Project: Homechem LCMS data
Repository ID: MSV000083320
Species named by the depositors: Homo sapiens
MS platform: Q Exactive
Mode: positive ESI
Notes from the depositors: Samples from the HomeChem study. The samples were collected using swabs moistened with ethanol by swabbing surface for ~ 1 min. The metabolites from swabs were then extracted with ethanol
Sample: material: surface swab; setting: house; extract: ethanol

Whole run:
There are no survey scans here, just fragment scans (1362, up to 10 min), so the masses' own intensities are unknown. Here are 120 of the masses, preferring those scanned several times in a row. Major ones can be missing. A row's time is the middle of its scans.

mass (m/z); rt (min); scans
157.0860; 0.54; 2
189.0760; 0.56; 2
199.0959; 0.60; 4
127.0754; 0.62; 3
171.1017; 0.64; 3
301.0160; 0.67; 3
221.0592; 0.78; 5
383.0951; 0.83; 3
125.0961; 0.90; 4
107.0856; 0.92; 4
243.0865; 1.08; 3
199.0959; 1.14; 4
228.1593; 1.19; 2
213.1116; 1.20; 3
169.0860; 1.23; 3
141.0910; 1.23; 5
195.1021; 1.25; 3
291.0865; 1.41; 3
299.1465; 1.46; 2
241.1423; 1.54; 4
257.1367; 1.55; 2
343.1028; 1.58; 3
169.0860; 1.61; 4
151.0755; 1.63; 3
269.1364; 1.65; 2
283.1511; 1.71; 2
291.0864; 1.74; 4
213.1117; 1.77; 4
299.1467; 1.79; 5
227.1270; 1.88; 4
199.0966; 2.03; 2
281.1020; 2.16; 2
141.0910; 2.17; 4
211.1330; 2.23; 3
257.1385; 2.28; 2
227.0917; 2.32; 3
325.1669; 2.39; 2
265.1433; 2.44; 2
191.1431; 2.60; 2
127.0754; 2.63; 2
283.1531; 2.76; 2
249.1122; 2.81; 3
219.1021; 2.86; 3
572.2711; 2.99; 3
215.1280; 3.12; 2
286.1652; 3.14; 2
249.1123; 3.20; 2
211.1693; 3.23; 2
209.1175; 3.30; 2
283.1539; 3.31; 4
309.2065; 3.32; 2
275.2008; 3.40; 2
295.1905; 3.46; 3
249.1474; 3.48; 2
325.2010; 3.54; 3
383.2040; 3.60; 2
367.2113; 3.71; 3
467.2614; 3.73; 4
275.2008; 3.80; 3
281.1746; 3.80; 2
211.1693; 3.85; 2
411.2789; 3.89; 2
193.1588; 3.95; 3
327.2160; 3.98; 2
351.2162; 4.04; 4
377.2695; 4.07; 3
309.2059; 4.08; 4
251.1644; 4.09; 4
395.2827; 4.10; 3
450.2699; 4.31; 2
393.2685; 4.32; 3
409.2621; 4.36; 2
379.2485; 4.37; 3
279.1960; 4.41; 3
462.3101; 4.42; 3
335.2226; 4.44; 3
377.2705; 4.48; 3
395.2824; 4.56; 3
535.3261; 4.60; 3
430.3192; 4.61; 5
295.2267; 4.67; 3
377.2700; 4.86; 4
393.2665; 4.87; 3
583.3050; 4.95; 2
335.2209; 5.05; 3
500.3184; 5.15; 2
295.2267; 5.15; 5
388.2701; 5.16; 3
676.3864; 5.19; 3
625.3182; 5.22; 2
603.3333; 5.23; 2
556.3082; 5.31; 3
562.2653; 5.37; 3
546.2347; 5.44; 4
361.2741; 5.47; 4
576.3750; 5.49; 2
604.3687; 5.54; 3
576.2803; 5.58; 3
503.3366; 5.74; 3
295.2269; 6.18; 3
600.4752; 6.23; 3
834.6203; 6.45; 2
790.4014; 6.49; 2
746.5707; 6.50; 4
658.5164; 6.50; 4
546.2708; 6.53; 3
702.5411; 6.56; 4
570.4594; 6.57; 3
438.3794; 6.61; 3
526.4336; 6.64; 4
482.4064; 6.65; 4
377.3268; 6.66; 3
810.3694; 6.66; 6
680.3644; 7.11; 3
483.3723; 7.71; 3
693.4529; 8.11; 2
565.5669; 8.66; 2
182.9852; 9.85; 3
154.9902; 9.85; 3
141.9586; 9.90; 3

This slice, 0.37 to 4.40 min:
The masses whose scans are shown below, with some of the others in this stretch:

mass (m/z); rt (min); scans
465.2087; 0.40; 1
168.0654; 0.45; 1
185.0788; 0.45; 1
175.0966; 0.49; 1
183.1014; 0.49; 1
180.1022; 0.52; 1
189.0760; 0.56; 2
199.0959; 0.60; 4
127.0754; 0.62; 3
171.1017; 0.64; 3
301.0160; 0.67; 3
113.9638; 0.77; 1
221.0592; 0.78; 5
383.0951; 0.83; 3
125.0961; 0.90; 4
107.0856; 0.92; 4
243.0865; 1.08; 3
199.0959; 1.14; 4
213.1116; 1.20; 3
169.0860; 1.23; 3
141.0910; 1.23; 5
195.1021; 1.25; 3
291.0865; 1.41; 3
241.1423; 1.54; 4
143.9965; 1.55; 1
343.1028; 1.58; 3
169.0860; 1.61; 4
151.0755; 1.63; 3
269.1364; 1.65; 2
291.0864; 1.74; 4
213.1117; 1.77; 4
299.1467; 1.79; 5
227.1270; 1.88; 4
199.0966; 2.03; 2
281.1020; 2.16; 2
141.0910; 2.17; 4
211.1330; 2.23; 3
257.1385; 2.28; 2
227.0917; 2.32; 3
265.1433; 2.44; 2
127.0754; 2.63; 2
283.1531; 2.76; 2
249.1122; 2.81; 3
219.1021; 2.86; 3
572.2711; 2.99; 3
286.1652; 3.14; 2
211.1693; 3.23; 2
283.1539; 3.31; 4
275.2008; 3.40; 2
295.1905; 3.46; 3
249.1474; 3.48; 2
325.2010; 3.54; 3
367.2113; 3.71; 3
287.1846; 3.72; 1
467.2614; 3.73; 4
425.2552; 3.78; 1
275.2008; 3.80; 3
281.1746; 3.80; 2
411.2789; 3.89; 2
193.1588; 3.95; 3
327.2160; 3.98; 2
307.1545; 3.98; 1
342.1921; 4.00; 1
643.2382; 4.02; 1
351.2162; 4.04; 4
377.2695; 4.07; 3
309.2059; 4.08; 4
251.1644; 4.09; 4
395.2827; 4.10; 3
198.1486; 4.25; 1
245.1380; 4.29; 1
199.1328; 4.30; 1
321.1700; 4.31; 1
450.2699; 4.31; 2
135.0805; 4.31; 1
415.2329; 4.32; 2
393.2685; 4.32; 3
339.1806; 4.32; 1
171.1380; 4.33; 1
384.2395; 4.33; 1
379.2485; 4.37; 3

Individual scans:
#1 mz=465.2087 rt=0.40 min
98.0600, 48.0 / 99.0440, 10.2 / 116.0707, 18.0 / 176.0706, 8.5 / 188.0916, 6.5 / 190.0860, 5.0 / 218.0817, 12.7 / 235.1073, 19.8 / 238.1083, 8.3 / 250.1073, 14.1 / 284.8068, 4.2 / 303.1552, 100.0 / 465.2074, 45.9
Tentatively COC1=C(NC(CCC(N)=O)COC2OC(CO)C(O)C(O)C2O)CC(O)(CO)CC1=O or a related isomer (C19H32N2O11, [M+H]+). (p = 0.51).
Chance of each structure for C19H32N2O11 [M+H]+:
COC1=C(NC(CCC(N)=O)COC2OC(CO)C(O)C(O)C2O)CC(O)(CO)CC1=O, p=26%
COC1=C(NC(CCC(N)=O)COC2C(CO)OC(O)C(O)C2O)CC(O)(CO)CC1=O, p=13%
not listed, p=61%

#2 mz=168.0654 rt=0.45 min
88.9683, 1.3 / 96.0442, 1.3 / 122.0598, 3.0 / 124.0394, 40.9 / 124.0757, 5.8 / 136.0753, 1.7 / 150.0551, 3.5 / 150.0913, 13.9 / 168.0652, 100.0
Ion C8H10NO3+, likely [M+H]+ of C8H9NO3; structure open. (p = 0.72).
Chance of each structure for C8H9NO3 [M+H]+:
2-hydroxyethyl pyridine-3-carboxylate, O=C(OCCO)c1cccnc1, p=9%
3-Carboxylato-1-(2-hydroxyethyl)pyridinium, O=C([O-])c1ccc[n+](CCO)c1, p=5%
2-hydroxyethyl pyridine-4-carboxylate, O=C(OCCO)c1ccncc1 (in silico), p=3%
not listed, p=83%

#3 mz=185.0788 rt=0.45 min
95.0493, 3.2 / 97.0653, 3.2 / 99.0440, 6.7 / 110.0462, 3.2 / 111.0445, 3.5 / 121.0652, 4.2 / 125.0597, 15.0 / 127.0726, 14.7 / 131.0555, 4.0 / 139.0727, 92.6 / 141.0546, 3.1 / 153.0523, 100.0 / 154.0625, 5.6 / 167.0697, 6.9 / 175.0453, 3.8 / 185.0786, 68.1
Ion formula probably C7H14NaO4+. Another ion of the same compound would help confirm this. (p = 0.65)

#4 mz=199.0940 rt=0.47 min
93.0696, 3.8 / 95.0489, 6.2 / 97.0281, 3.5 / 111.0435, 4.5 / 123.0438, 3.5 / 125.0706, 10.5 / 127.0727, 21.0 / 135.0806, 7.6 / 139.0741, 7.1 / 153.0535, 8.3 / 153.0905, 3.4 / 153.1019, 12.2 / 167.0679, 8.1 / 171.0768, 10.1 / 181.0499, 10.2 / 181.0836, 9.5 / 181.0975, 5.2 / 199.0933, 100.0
Ion formula probably C6H11N6O2+. This scan alone may not settle the call.

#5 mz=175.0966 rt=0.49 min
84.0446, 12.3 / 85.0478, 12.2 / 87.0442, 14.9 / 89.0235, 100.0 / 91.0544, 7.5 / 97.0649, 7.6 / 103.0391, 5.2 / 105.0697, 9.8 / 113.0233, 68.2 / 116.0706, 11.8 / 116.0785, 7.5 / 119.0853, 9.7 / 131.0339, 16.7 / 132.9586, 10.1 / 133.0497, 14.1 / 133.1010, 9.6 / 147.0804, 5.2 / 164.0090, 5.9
Ion C8H15O4+, likely [M+H]+ of C8H14O4; structure open. (p = 0.88)

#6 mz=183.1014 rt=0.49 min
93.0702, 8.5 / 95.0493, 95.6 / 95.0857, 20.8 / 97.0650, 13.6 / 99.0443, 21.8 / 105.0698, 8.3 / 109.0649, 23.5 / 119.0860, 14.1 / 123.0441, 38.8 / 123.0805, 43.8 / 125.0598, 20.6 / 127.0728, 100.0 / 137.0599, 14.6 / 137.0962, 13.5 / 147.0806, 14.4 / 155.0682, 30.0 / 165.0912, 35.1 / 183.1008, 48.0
Ion C10H15O3+, likely [M+H]+ of C10H14O3; structure open. (p = 0.83)

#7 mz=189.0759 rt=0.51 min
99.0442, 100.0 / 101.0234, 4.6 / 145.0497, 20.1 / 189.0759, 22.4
Ion formula probably C8H13O5+. (p = 0.76)

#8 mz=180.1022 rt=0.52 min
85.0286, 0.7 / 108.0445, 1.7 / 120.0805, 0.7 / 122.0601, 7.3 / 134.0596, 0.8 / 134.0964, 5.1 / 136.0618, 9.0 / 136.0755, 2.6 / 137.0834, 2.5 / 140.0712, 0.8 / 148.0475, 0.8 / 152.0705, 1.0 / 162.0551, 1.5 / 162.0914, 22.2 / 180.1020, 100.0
Ion C10H14NO2+, likely [M+H]+ of C10H13NO2; structure open. (p = 0.75).
Chance of each structure for C10H13NO2 [M+H]+:
Maltoxazine, O=C1CCC2=C1N1CCCC1OC2, p=6%
CC(O)=C1CC(=O)C2=C1CCCN2, p=4%
not listed, p=90%

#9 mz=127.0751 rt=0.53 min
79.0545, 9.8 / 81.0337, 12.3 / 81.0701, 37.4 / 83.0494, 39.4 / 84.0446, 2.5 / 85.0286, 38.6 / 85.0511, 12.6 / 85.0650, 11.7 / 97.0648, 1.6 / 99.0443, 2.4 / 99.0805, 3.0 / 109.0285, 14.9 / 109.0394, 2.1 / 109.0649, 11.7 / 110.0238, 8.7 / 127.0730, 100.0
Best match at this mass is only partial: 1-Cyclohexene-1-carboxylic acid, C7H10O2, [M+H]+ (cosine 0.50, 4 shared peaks). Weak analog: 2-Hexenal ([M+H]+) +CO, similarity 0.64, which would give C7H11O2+. Tentative formulas, best first: C7H11O2+ 0.90. Precursor loses C2H2O to 85.0650, C3H6 to 85.0286, CH2O2 to 81.0701, C2H6O to 81.0337. Small ions: 85.0650 C5H9O+, 85.0286 C4H5O2+, 83.0494 C5H7O+, 81.0701 C6H9+, 81.0337 C5H5O+.

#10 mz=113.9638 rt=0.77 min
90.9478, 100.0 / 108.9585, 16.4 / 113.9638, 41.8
Reads as inorganic or metal-containing ion. (p = 0.65)

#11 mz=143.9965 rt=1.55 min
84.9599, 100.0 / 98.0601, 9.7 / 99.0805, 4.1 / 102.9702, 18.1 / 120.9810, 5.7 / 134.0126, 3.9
Reads as inorganic or metal-containing ion. (p = 0.80)

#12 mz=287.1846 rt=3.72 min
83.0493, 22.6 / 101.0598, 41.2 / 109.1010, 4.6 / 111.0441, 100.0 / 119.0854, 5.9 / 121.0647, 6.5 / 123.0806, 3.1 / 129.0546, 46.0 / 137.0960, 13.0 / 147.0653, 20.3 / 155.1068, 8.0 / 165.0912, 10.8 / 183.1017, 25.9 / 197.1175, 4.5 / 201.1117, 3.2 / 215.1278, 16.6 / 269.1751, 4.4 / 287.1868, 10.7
Ion formula C15H27O5+; adduct and structure open. (p = 0.99)

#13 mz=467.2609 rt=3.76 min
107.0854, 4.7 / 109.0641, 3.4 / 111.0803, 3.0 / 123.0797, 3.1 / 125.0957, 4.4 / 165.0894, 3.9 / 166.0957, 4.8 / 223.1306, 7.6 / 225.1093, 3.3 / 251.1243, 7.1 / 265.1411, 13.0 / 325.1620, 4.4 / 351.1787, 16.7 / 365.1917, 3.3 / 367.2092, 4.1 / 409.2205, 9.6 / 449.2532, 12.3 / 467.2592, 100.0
Ion C23H40NaO8+, likely [M+Na]+ of C23H40O8; structure open. (p = 0.96)

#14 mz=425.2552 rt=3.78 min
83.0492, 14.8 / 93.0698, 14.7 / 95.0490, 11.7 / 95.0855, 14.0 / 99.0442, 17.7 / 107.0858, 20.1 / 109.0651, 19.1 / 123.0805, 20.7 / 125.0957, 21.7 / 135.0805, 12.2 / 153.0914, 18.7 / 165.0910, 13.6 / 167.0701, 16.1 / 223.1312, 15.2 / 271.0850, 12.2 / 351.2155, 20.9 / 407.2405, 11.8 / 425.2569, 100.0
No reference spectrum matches. Tentative formulas, best first: C23H37O7+ 0.09. Small ions: 153.0914 C9H13O2+, 109.0651 C7H9O+, 107.0858 C8H11+, 99.0442 C5H7O2+, 83.0492 C5H7O+.

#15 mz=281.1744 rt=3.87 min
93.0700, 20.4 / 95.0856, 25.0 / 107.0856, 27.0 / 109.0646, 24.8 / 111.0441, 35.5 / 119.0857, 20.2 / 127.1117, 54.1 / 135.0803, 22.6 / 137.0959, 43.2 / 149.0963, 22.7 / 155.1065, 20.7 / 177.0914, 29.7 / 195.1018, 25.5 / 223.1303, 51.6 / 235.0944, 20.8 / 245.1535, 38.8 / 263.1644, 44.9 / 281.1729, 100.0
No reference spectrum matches. No formula scored well. Precursor loses H2O to 263.1644, 2 H2O to 245.1535. Small ions: 137.0959 C9H13O+, 127.1117 C8H15O+, 111.0441 C6H7O2+, 107.0856 C8H11+, 95.0856 C7H11+.

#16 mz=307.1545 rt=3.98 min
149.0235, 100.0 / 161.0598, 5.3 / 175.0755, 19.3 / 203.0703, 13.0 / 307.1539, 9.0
Ion formula C17H23O5+; adduct and structure open. (p = 0.99) Class: Benzene and substituted derivatives.

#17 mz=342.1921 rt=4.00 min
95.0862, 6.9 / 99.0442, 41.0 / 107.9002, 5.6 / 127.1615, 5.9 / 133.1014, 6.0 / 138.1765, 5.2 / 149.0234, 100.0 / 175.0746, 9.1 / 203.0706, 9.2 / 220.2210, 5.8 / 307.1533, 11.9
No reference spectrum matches. Tentative formulas, best first: C17H28NO6+ 0.34. Small ions: 133.1014 C10H13+, 99.0442 C5H7O2+.

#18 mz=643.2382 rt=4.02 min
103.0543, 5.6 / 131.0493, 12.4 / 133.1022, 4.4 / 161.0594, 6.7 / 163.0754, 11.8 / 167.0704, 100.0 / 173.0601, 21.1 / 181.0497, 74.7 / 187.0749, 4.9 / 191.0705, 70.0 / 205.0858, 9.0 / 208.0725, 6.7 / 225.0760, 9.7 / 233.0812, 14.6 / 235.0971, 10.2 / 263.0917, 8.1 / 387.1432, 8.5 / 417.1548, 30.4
Ion C33H39O13+, likely [M+H]+ of C33H38O13; structure open. (p = 0.87) Class: Furanoid lignans.

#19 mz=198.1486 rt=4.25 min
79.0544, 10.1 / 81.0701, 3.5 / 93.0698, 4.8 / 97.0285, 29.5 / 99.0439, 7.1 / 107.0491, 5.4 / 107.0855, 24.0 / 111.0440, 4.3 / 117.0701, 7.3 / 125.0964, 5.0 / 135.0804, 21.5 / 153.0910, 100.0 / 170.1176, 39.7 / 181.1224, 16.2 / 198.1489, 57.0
Ion formula C11H20NO2+; adduct and structure open. (p = 1.00)

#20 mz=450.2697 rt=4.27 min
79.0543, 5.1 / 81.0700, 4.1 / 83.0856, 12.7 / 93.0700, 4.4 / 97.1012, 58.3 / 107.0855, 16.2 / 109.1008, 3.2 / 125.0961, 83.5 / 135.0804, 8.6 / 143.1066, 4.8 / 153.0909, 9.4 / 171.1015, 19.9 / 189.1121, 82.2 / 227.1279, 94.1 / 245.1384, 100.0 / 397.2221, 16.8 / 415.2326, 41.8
Ion formula probably C21H40NO9+.

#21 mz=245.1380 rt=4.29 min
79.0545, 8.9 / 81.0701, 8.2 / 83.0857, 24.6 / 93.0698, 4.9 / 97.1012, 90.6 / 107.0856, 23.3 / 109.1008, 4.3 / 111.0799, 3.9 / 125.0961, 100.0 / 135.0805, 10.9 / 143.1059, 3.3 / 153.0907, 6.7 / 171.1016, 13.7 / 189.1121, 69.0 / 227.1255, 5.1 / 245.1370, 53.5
Level 3: related to the [M+H]+ ion of Diethyl 2-methyl-3-oxosuccinate, CCOC(=O)C(=O)C(C)C(=O)OCC, with +C3H6 (+42.0470 Da). So [M+H]+ of C12H20O5. The link is tentative.

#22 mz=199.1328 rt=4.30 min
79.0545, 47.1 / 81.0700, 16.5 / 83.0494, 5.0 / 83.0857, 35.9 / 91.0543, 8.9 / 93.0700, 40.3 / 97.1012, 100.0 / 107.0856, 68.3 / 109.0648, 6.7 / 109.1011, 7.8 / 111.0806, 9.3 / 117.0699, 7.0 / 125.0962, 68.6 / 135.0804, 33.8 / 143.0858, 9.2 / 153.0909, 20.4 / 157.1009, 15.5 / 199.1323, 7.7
Ion formula C11H19O3+; adduct and structure open. (p = 1.00).
Chance of each structure for C11H20O4 [M+H-H2O]+:
azelaic acid monoethyl ester, CCOC(=O)CCCCCCCC(=O)O, p=30%
not listed, p=70%

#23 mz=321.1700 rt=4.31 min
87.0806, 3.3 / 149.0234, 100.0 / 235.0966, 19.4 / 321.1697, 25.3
Ion formula probably C18H25O5+. (p = 0.83).
Chance of each structure:
bis(3-hydroxy-2,2-dimethylpropyl) benzene-1,2-dicarboxylate, CC(C)(CO)COC(=O)c1ccccc1C(=O)OCC(C)(C)CO as [M+H-H2O]+, p=6%
O=C1OCCCCCOCCCCCOC(=O)c2ccccc21 as [M+H]+ (in silico), p=4%
not listed, p=90%

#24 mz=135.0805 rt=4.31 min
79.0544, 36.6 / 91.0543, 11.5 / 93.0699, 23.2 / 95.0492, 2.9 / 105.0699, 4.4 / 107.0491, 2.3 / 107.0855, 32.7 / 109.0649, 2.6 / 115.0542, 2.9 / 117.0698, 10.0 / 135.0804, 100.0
Ion formula C9H11O+; adduct and structure open. Possibly formed in the source. (p = 1.00)

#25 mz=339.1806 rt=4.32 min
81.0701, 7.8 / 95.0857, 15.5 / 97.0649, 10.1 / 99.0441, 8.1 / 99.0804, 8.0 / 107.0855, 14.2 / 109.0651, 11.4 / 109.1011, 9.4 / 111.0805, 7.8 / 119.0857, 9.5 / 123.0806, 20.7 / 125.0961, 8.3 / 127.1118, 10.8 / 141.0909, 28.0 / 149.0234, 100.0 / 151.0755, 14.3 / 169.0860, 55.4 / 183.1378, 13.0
Ion formula probably C18H27O6+. (p = 0.86)

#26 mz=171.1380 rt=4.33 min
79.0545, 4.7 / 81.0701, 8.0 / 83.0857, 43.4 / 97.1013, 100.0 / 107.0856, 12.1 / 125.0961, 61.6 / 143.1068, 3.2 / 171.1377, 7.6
Ion formula C10H19O2+; adduct and structure open. (p = 1.00) Class: Fatty Acyls.

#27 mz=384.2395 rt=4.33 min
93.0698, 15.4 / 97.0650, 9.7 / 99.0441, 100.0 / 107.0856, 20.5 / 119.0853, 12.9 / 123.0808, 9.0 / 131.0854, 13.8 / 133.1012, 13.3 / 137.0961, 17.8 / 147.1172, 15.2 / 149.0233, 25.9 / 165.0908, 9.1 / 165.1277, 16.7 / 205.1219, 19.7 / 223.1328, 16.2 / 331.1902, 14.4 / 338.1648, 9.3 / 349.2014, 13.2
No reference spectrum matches. Tentative formulas, best first: C20H34NO6+ 0.48. Precursor loses H2O + NH3 to 349.2014. Small ions: 165.1277 C11H17O+, 137.0961 C9H13O+, 107.0856 C8H11+, 99.0441 C5H7O2+, 93.0698 C7H9+.

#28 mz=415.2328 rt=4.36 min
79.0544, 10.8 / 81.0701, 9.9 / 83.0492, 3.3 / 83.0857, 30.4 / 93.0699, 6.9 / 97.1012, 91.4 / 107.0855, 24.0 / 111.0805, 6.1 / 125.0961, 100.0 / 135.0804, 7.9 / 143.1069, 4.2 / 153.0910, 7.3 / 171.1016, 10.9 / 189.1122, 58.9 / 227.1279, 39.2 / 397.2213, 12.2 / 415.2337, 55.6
Ion formula C21H35O8+; adduct and structure open. (p = 0.94)

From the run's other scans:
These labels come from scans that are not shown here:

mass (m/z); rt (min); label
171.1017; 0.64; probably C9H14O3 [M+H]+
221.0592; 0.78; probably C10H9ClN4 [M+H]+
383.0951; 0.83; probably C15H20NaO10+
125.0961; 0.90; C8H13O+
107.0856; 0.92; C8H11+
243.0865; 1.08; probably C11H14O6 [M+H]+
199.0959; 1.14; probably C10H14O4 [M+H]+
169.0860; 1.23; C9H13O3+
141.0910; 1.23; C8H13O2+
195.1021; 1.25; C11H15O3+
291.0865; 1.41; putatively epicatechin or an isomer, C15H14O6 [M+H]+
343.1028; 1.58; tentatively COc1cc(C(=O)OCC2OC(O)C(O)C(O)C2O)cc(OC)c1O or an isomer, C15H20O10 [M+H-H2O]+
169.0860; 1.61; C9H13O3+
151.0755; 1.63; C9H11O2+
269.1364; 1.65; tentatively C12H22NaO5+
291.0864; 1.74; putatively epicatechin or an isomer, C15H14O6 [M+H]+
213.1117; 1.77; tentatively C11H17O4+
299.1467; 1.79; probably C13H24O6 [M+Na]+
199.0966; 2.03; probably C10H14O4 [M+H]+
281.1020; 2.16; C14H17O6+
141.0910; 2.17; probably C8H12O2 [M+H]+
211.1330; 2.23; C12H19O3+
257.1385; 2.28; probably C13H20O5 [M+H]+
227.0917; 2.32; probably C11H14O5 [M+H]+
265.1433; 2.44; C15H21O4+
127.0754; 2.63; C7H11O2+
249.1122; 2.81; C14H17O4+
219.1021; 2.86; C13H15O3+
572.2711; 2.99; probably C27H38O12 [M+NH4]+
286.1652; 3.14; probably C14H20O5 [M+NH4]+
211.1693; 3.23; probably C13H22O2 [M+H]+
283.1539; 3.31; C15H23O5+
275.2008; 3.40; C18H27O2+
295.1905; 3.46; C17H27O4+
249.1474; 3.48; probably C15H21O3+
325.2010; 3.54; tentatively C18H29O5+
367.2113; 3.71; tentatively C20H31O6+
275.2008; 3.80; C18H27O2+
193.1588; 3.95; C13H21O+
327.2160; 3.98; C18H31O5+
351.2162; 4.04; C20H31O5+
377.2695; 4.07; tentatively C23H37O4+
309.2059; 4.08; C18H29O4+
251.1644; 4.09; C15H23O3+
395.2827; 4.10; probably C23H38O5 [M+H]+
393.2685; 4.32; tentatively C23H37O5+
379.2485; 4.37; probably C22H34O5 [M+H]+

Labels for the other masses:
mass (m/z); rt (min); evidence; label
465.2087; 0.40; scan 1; tentatively COC1=C(NC(CCC(N)=O)COC2OC(CO)C(O)C(O)C2O)CC(O)(CO)CC1=O or an isomer, C19H32N2O11 [M+H]+
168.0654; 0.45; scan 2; probably C8H9NO3 [M+H]+
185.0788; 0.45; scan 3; tentatively C7H14NaO4+
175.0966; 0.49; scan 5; probably C8H14O4 [M+H]+
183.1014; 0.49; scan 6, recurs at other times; probably C10H14O3 [M+H]+ (perhaps background, or a peak's tail)
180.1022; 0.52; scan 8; probably C10H13NO2 [M+H]+
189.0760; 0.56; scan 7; tentatively C8H13O5+
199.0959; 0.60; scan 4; tentatively C6H11N6O2+
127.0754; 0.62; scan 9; not assigned
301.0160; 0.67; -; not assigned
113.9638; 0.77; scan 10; probably an inorganic or metal-containing ion
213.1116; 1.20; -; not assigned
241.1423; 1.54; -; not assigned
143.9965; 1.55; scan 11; probably an inorganic or metal-containing ion
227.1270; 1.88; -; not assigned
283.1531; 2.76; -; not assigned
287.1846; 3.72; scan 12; C15H27O5+
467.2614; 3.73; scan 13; probably C23H40O8 [M+Na]+
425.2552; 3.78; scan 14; not assigned
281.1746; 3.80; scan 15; not assigned
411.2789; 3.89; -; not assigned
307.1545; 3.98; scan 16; C17H23O5+
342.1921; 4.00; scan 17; not assigned
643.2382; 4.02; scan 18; probably C33H38O13 [M+H]+
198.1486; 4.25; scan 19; C11H20NO2+
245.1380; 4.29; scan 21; probably C12H20O5 [M+H]+
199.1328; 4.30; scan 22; C11H19O3+
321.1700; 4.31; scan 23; tentatively C18H25O5+
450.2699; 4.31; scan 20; tentatively C21H40NO9+
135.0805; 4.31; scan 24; C9H11O+
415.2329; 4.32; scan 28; C21H35O8+
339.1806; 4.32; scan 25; tentatively C18H27O6+
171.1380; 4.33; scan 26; C10H19O2+
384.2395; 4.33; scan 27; not assigned